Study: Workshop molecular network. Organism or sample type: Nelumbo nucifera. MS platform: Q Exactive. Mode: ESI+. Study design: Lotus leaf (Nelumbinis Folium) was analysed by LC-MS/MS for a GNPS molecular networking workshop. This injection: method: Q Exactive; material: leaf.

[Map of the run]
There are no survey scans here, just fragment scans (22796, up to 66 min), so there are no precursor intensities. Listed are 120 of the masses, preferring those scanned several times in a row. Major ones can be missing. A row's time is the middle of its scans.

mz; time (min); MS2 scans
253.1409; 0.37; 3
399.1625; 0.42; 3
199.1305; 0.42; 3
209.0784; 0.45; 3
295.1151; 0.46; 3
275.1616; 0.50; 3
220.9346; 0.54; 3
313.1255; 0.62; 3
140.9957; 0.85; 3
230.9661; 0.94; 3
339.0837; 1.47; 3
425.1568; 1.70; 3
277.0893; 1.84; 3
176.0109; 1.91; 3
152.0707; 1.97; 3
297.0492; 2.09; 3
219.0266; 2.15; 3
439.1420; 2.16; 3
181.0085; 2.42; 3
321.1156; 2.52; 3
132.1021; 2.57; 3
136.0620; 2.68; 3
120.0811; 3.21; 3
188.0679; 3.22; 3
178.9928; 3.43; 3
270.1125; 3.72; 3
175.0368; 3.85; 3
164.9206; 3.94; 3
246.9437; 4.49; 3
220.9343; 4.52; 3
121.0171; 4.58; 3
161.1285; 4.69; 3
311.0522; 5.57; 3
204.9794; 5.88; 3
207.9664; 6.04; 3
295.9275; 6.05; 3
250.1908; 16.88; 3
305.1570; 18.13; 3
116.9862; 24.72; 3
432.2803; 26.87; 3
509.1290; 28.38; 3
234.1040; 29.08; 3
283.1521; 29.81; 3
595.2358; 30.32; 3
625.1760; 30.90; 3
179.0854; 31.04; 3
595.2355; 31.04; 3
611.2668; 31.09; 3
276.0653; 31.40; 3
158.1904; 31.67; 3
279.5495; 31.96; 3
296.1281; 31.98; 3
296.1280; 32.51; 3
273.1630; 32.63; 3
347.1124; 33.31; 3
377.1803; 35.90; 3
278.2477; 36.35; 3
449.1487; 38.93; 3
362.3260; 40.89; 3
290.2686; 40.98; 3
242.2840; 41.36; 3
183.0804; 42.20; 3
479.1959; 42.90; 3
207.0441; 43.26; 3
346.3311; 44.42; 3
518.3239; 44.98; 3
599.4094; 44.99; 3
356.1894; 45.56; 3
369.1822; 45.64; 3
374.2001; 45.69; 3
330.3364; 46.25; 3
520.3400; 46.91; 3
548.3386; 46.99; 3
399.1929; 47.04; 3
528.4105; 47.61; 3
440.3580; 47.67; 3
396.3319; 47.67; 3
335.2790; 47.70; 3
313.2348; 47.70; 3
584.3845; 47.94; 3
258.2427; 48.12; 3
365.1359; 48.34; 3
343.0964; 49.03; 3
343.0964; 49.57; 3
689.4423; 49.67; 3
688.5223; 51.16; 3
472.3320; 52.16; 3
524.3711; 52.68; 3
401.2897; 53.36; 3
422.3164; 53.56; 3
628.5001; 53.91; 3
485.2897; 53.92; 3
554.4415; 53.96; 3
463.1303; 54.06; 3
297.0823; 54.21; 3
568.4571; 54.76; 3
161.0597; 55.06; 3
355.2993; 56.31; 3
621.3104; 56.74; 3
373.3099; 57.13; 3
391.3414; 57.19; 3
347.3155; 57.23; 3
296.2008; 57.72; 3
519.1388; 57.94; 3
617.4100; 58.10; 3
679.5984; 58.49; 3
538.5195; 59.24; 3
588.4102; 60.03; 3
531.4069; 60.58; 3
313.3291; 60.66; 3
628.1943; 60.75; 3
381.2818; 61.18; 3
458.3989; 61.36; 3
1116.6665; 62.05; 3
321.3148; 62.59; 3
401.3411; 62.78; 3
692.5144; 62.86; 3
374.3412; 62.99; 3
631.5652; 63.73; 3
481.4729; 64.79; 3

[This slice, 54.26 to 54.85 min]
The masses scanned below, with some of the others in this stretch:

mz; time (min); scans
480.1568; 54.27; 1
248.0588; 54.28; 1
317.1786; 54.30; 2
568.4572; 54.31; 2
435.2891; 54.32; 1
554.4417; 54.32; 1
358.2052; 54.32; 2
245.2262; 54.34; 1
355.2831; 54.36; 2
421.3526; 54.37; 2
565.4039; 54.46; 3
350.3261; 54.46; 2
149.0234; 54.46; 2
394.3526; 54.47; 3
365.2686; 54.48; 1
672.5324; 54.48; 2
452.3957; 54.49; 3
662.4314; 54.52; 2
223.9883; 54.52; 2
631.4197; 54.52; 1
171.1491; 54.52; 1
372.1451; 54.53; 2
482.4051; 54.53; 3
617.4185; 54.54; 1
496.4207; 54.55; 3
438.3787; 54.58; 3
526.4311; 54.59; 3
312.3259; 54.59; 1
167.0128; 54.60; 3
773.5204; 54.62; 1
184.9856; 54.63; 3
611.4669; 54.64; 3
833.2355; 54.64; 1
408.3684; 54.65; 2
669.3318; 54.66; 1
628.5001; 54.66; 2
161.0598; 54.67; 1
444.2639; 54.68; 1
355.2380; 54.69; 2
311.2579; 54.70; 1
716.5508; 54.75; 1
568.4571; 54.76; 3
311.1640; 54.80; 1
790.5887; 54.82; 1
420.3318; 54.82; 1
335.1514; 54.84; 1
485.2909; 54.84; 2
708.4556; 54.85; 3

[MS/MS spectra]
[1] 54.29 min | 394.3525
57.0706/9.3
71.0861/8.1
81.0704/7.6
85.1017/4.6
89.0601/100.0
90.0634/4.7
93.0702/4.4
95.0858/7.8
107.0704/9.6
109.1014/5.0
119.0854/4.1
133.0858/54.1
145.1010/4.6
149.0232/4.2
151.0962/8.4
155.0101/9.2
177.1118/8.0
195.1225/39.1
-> Likely formula C21H44O5 ([M+NH4]+, ion C21H48NO5+). Class: Organooxygen compounds.
Ranked candidates for C21H44O5 [M+NH4]+: 2-[2-[2-(2-tridecoxyethoxy)ethoxy]ethoxy]ethanol, CCCCCCCCCCCCCOCCOCCOCCOCCO: 0.09; 2-[2-[2-(2-tridecan-7-yloxyethoxy)ethoxy]ethoxy]ethanol, CCCCCCC(CCCCCC)OCCOCCOCCOCCO: 0.06; CCCCCCCCCCCC(C)OCCOCCOCCOCCO (in silico): 0.04; not listed: 0.81

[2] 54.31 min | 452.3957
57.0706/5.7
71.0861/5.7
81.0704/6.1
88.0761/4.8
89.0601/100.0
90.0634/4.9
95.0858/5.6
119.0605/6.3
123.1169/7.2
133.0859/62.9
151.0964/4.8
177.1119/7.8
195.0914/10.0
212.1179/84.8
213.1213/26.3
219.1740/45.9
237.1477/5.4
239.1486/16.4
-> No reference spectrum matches. No formula scored well. Low-mass fragments fit 133.0859 C6H13O3+, 123.1169 C9H15+, 119.0605 C7H7N2+, 89.0601 C4H9O2+, 81.0704 C6H9+.

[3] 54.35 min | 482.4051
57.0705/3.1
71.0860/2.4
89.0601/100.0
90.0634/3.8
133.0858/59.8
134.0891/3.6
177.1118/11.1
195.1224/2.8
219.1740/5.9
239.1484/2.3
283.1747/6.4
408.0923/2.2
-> Likely formula C25H52O7 ([M+NH4]+, ion C25H56NO7+). Class: Organooxygen compounds.
Ranked candidates for C25H52O7 [M+NH4]+: CCCCCCCCCCCCCOCCOCCOCCOCCOCCOCCO: 0.15; CCCCCCCCCCCC(C)OCCOCCOCCOCCOCCOCCO (in silico): 0.08; not listed: 0.77

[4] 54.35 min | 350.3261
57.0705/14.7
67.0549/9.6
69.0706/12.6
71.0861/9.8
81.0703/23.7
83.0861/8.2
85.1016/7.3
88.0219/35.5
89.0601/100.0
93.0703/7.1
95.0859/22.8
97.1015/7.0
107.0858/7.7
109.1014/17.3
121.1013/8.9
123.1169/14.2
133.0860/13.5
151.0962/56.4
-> Tentatively 2-[2-(2-tridecoxyethoxy)ethoxy]ethanol, CCCCCCCCCCCCCOCCOCCOCCO or a related isomer (C19H40O4, [M+NH4]+).
Ranked candidates for C19H40O4 [M+NH4]+: 2-[2-(2-tridecoxyethoxy)ethoxy]ethanol, CCCCCCCCCCCCCOCCOCCOCCO: 0.13; not listed: 0.87

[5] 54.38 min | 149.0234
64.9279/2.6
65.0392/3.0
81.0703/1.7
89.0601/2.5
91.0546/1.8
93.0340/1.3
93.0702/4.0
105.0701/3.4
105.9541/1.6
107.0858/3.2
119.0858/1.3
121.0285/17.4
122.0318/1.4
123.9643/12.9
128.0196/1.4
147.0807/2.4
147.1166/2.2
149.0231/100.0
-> Tentative composition C8H5O3+.

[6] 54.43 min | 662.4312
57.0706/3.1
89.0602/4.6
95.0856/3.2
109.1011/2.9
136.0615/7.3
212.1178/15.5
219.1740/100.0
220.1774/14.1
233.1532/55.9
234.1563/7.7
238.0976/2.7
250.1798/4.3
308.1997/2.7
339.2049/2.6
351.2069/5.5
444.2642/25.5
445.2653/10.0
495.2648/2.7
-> Tentative composition C30H64NO14+. The call may need more than this one scan.
Ranked candidates for C30H60O14 [M+NH4]+: C=CCOCCOCCOCCOCCOCCOCCOCCOCCOCCOCCOCCOCCOCCOC: 0.10; not listed: 0.90

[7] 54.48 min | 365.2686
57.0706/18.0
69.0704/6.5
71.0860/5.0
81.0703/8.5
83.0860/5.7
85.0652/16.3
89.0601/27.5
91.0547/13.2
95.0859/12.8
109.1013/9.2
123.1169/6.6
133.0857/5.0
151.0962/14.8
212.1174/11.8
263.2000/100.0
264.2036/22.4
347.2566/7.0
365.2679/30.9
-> Likely formula C22H36O4 ([M+H]+, ion C22H37O4+).

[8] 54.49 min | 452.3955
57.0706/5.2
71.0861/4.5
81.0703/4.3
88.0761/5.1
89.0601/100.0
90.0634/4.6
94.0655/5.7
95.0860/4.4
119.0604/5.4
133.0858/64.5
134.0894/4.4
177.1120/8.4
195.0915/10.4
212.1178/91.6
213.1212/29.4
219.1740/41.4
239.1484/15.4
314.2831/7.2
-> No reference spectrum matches. No formula scored well. Low-mass fragments fit 133.0858 C6H13O3+, 119.0604 C7H7N2+, 94.0655 C6H8N+, 89.0601 C4H9O2+, 88.0761 C4H10NO+.

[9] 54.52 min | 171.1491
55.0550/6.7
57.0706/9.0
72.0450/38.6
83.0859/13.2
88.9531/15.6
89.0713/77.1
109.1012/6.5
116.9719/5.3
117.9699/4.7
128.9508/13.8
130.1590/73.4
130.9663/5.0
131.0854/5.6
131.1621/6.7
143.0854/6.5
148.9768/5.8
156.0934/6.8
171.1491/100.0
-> Likely formula C9H18N2O ([M+H]+, ion C9H19N2O+). A better scan would help confirm this.

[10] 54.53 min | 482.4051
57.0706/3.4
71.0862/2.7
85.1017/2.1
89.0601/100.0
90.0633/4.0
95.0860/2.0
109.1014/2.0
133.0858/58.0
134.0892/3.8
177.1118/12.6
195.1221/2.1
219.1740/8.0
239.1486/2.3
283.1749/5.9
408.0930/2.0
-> Likely formula C25H52O7 ([M+NH4]+, ion C25H56NO7+). Class: Organooxygen compounds.
Ranked candidates for C25H52O7 [M+NH4]+: CCCCCCCCCCCCCOCCOCCOCCOCCOCCOCCO: 0.15; CCCCCCCCCCCC(C)OCCOCCOCCOCCOCCOCCO (in silico): 0.08; not listed: 0.77

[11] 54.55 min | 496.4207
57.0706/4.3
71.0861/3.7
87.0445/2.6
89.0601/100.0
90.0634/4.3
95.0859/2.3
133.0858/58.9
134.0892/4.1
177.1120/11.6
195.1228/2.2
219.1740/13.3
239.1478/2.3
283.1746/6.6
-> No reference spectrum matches. No formula scored well. Low-mass fragments fit 133.0858 C6H13O3+, 89.0601 C4H9O2+.

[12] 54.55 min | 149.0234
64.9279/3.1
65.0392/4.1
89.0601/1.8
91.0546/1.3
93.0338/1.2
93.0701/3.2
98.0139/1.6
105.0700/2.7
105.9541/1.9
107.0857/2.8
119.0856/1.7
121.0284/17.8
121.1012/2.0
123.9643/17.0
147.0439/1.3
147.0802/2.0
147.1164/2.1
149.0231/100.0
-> Tentative composition C8H5O3+.

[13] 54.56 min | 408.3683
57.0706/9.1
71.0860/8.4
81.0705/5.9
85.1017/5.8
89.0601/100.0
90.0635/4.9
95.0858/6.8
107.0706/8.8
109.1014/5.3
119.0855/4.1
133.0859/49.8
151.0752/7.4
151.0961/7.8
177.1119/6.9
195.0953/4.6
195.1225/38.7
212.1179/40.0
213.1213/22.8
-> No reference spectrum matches. No formula scored well. Low-mass fragments fit 133.0859 C6H13O3+, 107.0706 C4H11O3+, 95.0858 C7H11+, 89.0601 C4H9O2+, 71.0860 C5H11+.

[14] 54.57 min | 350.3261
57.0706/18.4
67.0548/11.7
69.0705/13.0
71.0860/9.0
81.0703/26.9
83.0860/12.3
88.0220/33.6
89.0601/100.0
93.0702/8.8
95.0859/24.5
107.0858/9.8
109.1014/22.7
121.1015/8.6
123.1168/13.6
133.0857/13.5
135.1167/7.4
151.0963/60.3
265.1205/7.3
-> Tentatively 2-[2-(2-tridecoxyethoxy)ethoxy]ethanol, CCCCCCCCCCCCCOCCOCCOCCO or a related isomer (C19H40O4, [M+NH4]+).
Ranked candidates for C19H40O4 [M+NH4]+: 2-[2-(2-tridecoxyethoxy)ethoxy]ethanol, CCCCCCCCCCCCCOCCOCCOCCO: 0.13; not listed: 0.87

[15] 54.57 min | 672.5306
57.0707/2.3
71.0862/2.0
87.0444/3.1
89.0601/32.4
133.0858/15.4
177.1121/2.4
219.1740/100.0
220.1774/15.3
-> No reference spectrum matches. No formula scored well. Low-mass fragments fit 133.0858 C6H13O3+, 89.0601 C4H9O2+.

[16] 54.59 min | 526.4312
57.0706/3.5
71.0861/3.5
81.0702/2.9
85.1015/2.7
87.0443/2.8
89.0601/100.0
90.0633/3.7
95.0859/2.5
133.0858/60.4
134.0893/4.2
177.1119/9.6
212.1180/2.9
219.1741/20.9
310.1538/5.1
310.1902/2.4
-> Tentative composition C27H60NO8+.
Ranked candidates for C27H56O8 [M+NH4]+: CCCCCCCCCCCCCOCCOCCOCCOCCOCCOCCOCCO: 0.44; CC(C)CCCCCCCCCCOCCOCCOCCOCCOCCOCCOCCO: 0.03; not listed: 0.53

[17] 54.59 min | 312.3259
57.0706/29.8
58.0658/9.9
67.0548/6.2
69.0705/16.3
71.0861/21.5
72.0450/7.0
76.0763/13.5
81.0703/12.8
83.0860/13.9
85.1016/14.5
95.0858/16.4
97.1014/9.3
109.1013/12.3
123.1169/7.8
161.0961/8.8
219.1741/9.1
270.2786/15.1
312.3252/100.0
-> Tentative composition C20H42NO+.

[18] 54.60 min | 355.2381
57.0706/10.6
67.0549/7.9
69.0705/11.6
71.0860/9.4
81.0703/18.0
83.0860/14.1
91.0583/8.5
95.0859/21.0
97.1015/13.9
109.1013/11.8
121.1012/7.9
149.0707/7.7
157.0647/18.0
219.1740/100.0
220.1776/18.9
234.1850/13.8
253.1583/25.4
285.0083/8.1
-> Tentative composition C22H31N2O2+. The call may need more than this one scan.
Ranked candidates for C22H30N2O2 [M+H]+: 1-[(3,5-ditert-butyl-4-hydroxyphenyl)methyl]-3-phenylurea, CC(C)(C)c1cc(CNC(=O)Nc2ccccc2)cc(C(C)(C)C)c1O: 0.17; not listed: 0.83

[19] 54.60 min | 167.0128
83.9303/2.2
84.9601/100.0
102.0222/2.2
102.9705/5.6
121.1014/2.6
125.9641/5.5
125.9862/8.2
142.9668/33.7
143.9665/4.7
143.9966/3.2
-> Likely inorganic or metal-containing ion.

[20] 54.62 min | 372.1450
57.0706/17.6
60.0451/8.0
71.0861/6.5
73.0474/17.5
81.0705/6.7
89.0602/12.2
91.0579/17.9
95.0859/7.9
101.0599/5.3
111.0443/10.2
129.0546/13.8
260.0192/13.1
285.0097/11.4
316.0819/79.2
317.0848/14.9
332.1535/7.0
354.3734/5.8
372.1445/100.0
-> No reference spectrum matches. Tentative formulas, best first: C20H22NO6+, score 0.10. Losses from the precursor: C4H8 to 316.0819. Low-mass fragments fit 129.0546 C6H9O3+, 111.0443 C6H7O2+, 95.0859 C7H11+, 89.0602 C4H9O2+, 81.0705 C6H9+.

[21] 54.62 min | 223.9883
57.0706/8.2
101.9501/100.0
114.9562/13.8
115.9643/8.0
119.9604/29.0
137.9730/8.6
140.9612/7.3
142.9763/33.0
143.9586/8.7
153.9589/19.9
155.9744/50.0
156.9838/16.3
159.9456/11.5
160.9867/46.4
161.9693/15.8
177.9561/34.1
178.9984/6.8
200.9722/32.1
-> Likely inorganic or metal-containing ion.

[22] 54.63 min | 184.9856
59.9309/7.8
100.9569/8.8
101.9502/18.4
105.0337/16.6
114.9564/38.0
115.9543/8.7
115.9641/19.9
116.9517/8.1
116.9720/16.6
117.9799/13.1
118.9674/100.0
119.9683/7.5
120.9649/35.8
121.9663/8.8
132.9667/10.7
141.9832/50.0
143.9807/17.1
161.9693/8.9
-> Likely inorganic or metal-containing ion.

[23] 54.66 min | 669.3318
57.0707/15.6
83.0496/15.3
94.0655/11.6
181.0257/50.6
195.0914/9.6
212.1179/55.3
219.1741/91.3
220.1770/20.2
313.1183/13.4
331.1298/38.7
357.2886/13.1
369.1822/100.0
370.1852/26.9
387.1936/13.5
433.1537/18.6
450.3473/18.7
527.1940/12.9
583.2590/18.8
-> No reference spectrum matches. No formula scored well. Low-mass fragments fit 94.0655 C6H8N+, 83.0496 C5H7O+.

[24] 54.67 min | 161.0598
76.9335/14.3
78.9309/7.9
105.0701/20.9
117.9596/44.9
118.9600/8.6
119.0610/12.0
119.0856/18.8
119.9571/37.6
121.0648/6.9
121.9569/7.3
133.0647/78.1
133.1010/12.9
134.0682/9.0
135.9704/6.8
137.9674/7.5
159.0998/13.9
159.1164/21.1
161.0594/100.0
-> Tentative composition C10H9O2+.

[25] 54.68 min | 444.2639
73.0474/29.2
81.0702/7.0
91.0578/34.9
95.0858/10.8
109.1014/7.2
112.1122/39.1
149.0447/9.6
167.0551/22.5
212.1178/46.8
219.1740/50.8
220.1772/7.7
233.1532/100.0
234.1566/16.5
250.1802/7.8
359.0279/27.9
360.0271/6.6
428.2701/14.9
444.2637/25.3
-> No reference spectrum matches. No formula scored well. Low-mass fragments fit 149.0447 C5H9O5+, 112.1122 C7H14N+, 109.1014 C8H13+, 95.0858 C7H11+, 81.0702 C6H9+.

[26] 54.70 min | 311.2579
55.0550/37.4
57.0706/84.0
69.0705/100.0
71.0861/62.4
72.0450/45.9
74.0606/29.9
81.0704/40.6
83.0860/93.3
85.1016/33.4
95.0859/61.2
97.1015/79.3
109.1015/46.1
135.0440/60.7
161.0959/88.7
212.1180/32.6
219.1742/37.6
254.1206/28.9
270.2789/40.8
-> A weak lead: MG 16:1, C19H36O4, [M+H-H2O]+.

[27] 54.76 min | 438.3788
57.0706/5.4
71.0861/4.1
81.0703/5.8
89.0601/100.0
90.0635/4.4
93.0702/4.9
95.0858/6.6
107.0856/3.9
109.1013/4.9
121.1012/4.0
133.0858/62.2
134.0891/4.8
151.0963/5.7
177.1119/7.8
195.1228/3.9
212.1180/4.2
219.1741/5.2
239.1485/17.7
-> Likely formula C23H48O6 ([M+NH4]+, ion C23H52NO6+). Class: Organooxygen compounds.
Ranked candidates for C23H48O6 [M+NH4]+: 2-[2-[2-[2-(2-tridecoxyethoxy)ethoxy]ethoxy]ethoxy]ethanol, CCCCCCCCCCCCCOCCOCCOCCOCCOCCO: 0.10; CCCCCCCCCCCC(C)OCCOCCOCCOCCOCCO (in silico): 0.07; not listed: 0.83

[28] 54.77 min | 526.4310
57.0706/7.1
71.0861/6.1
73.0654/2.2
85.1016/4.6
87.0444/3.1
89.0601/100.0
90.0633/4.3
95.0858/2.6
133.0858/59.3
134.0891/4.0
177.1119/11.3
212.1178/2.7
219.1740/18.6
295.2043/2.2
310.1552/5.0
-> Tentative composition C27H60NO8+.
Ranked candidates for C27H56O8 [M+NH4]+: CCCCCCCCCCCCCOCCOCCOCCOCCOCCOCCOCCO: 0.44; CC(C)CCCCCCCCCCOCCOCCOCCOCCOCCOCCOCCO: 0.03; not listed: 0.53

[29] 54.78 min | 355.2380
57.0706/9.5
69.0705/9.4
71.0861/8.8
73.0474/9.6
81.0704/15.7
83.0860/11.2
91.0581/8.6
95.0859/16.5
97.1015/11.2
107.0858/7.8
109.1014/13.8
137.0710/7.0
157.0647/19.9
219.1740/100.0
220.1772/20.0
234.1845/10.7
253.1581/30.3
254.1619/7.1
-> Tentative composition C22H31N2O2+. The call may need more than this one scan.
Ranked candidates for C22H30N2O2 [M+H]+: 1-[(3,5-ditert-butyl-4-hydroxyphenyl)methyl]-3-phenylurea, CC(C)(C)c1cc(CNC(=O)Nc2ccccc2)cc(C(C)(C)C)c1O: 0.17; not listed: 0.83

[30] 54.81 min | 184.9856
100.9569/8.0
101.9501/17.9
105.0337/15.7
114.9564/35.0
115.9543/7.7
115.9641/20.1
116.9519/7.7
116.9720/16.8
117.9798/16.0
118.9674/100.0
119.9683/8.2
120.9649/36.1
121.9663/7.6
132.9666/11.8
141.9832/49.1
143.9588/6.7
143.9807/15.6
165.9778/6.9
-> Likely inorganic or metal-containing ion.

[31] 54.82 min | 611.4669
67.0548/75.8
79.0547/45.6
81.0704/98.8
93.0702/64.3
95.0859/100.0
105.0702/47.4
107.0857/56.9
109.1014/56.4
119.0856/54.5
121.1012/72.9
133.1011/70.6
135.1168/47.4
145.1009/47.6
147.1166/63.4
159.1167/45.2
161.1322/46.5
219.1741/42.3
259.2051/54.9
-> Composition C39H63O5+; not identified further.

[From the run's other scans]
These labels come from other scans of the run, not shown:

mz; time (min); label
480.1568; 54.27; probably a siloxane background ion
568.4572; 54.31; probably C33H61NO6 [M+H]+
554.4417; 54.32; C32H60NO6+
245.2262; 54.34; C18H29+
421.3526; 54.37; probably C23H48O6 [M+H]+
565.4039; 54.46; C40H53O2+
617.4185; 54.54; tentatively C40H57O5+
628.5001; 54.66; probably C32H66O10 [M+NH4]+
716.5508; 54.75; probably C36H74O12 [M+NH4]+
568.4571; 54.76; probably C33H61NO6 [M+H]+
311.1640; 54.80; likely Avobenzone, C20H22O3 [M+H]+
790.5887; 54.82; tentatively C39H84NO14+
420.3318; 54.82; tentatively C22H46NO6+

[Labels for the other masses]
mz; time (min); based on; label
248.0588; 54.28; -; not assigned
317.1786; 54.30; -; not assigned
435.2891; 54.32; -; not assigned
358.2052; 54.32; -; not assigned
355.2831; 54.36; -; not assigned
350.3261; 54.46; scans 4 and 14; tentatively 2-[2-(2-tridecoxyethoxy)ethoxy]ethanol or an isomer, C19H40O4 [M+NH4]+, usually a lab contaminant
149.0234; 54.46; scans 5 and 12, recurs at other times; tentatively C8H5O3+ (perhaps background, or a peak's tail)
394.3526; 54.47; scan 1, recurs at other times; probably C21H44O5 [M+NH4]+ (perhaps background, or a peak's tail)
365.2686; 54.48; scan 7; probably C22H36O4 [M+H]+
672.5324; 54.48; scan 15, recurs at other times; not assigned (perhaps background, or a peak's tail)
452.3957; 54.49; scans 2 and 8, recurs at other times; not assigned (perhaps background, or a peak's tail)
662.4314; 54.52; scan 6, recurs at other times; tentatively C30H64NO14+ (perhaps background, or a peak's tail)
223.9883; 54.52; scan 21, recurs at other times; probably an inorganic or metal-containing ion (perhaps background, or a peak's tail)
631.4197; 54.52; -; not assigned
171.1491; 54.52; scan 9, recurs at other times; probably C9H18N2O [M+H]+ (perhaps background, or a peak's tail)
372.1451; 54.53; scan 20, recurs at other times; not assigned (perhaps background, or a peak's tail)
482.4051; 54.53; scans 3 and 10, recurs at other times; probably C25H52O7 [M+NH4]+ (perhaps background, or a peak's tail)
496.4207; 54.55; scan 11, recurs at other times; not assigned (perhaps background, or a peak's tail)
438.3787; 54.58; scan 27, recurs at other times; probably C23H48O6 [M+NH4]+ (perhaps background, or a peak's tail)
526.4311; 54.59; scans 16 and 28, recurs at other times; tentatively C27H60NO8+ (perhaps background, or a peak's tail)
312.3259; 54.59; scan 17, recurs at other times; tentatively C20H42NO+ (perhaps background, or a peak's tail)
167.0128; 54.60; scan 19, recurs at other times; probably an inorganic or metal-containing ion (perhaps background, or a peak's tail)
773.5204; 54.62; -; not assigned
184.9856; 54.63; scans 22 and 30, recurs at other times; probably an inorganic or metal-containing ion (perhaps background, or a peak's tail)
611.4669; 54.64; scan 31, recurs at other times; C39H63O5+ (perhaps background, or a peak's tail)
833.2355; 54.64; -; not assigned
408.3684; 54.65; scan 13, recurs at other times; not assigned (perhaps background, or a peak's tail)
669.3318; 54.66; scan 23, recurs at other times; not assigned (perhaps background, or a peak's tail)
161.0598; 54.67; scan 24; tentatively C10H9O2+
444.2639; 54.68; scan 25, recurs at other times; not assigned (perhaps background, or a peak's tail)
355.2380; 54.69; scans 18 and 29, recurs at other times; tentatively C22H31N2O2+ (perhaps background, or a peak's tail)
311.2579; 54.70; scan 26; tentatively MG 16:1, C19H36O4 [M+H-H2O]+
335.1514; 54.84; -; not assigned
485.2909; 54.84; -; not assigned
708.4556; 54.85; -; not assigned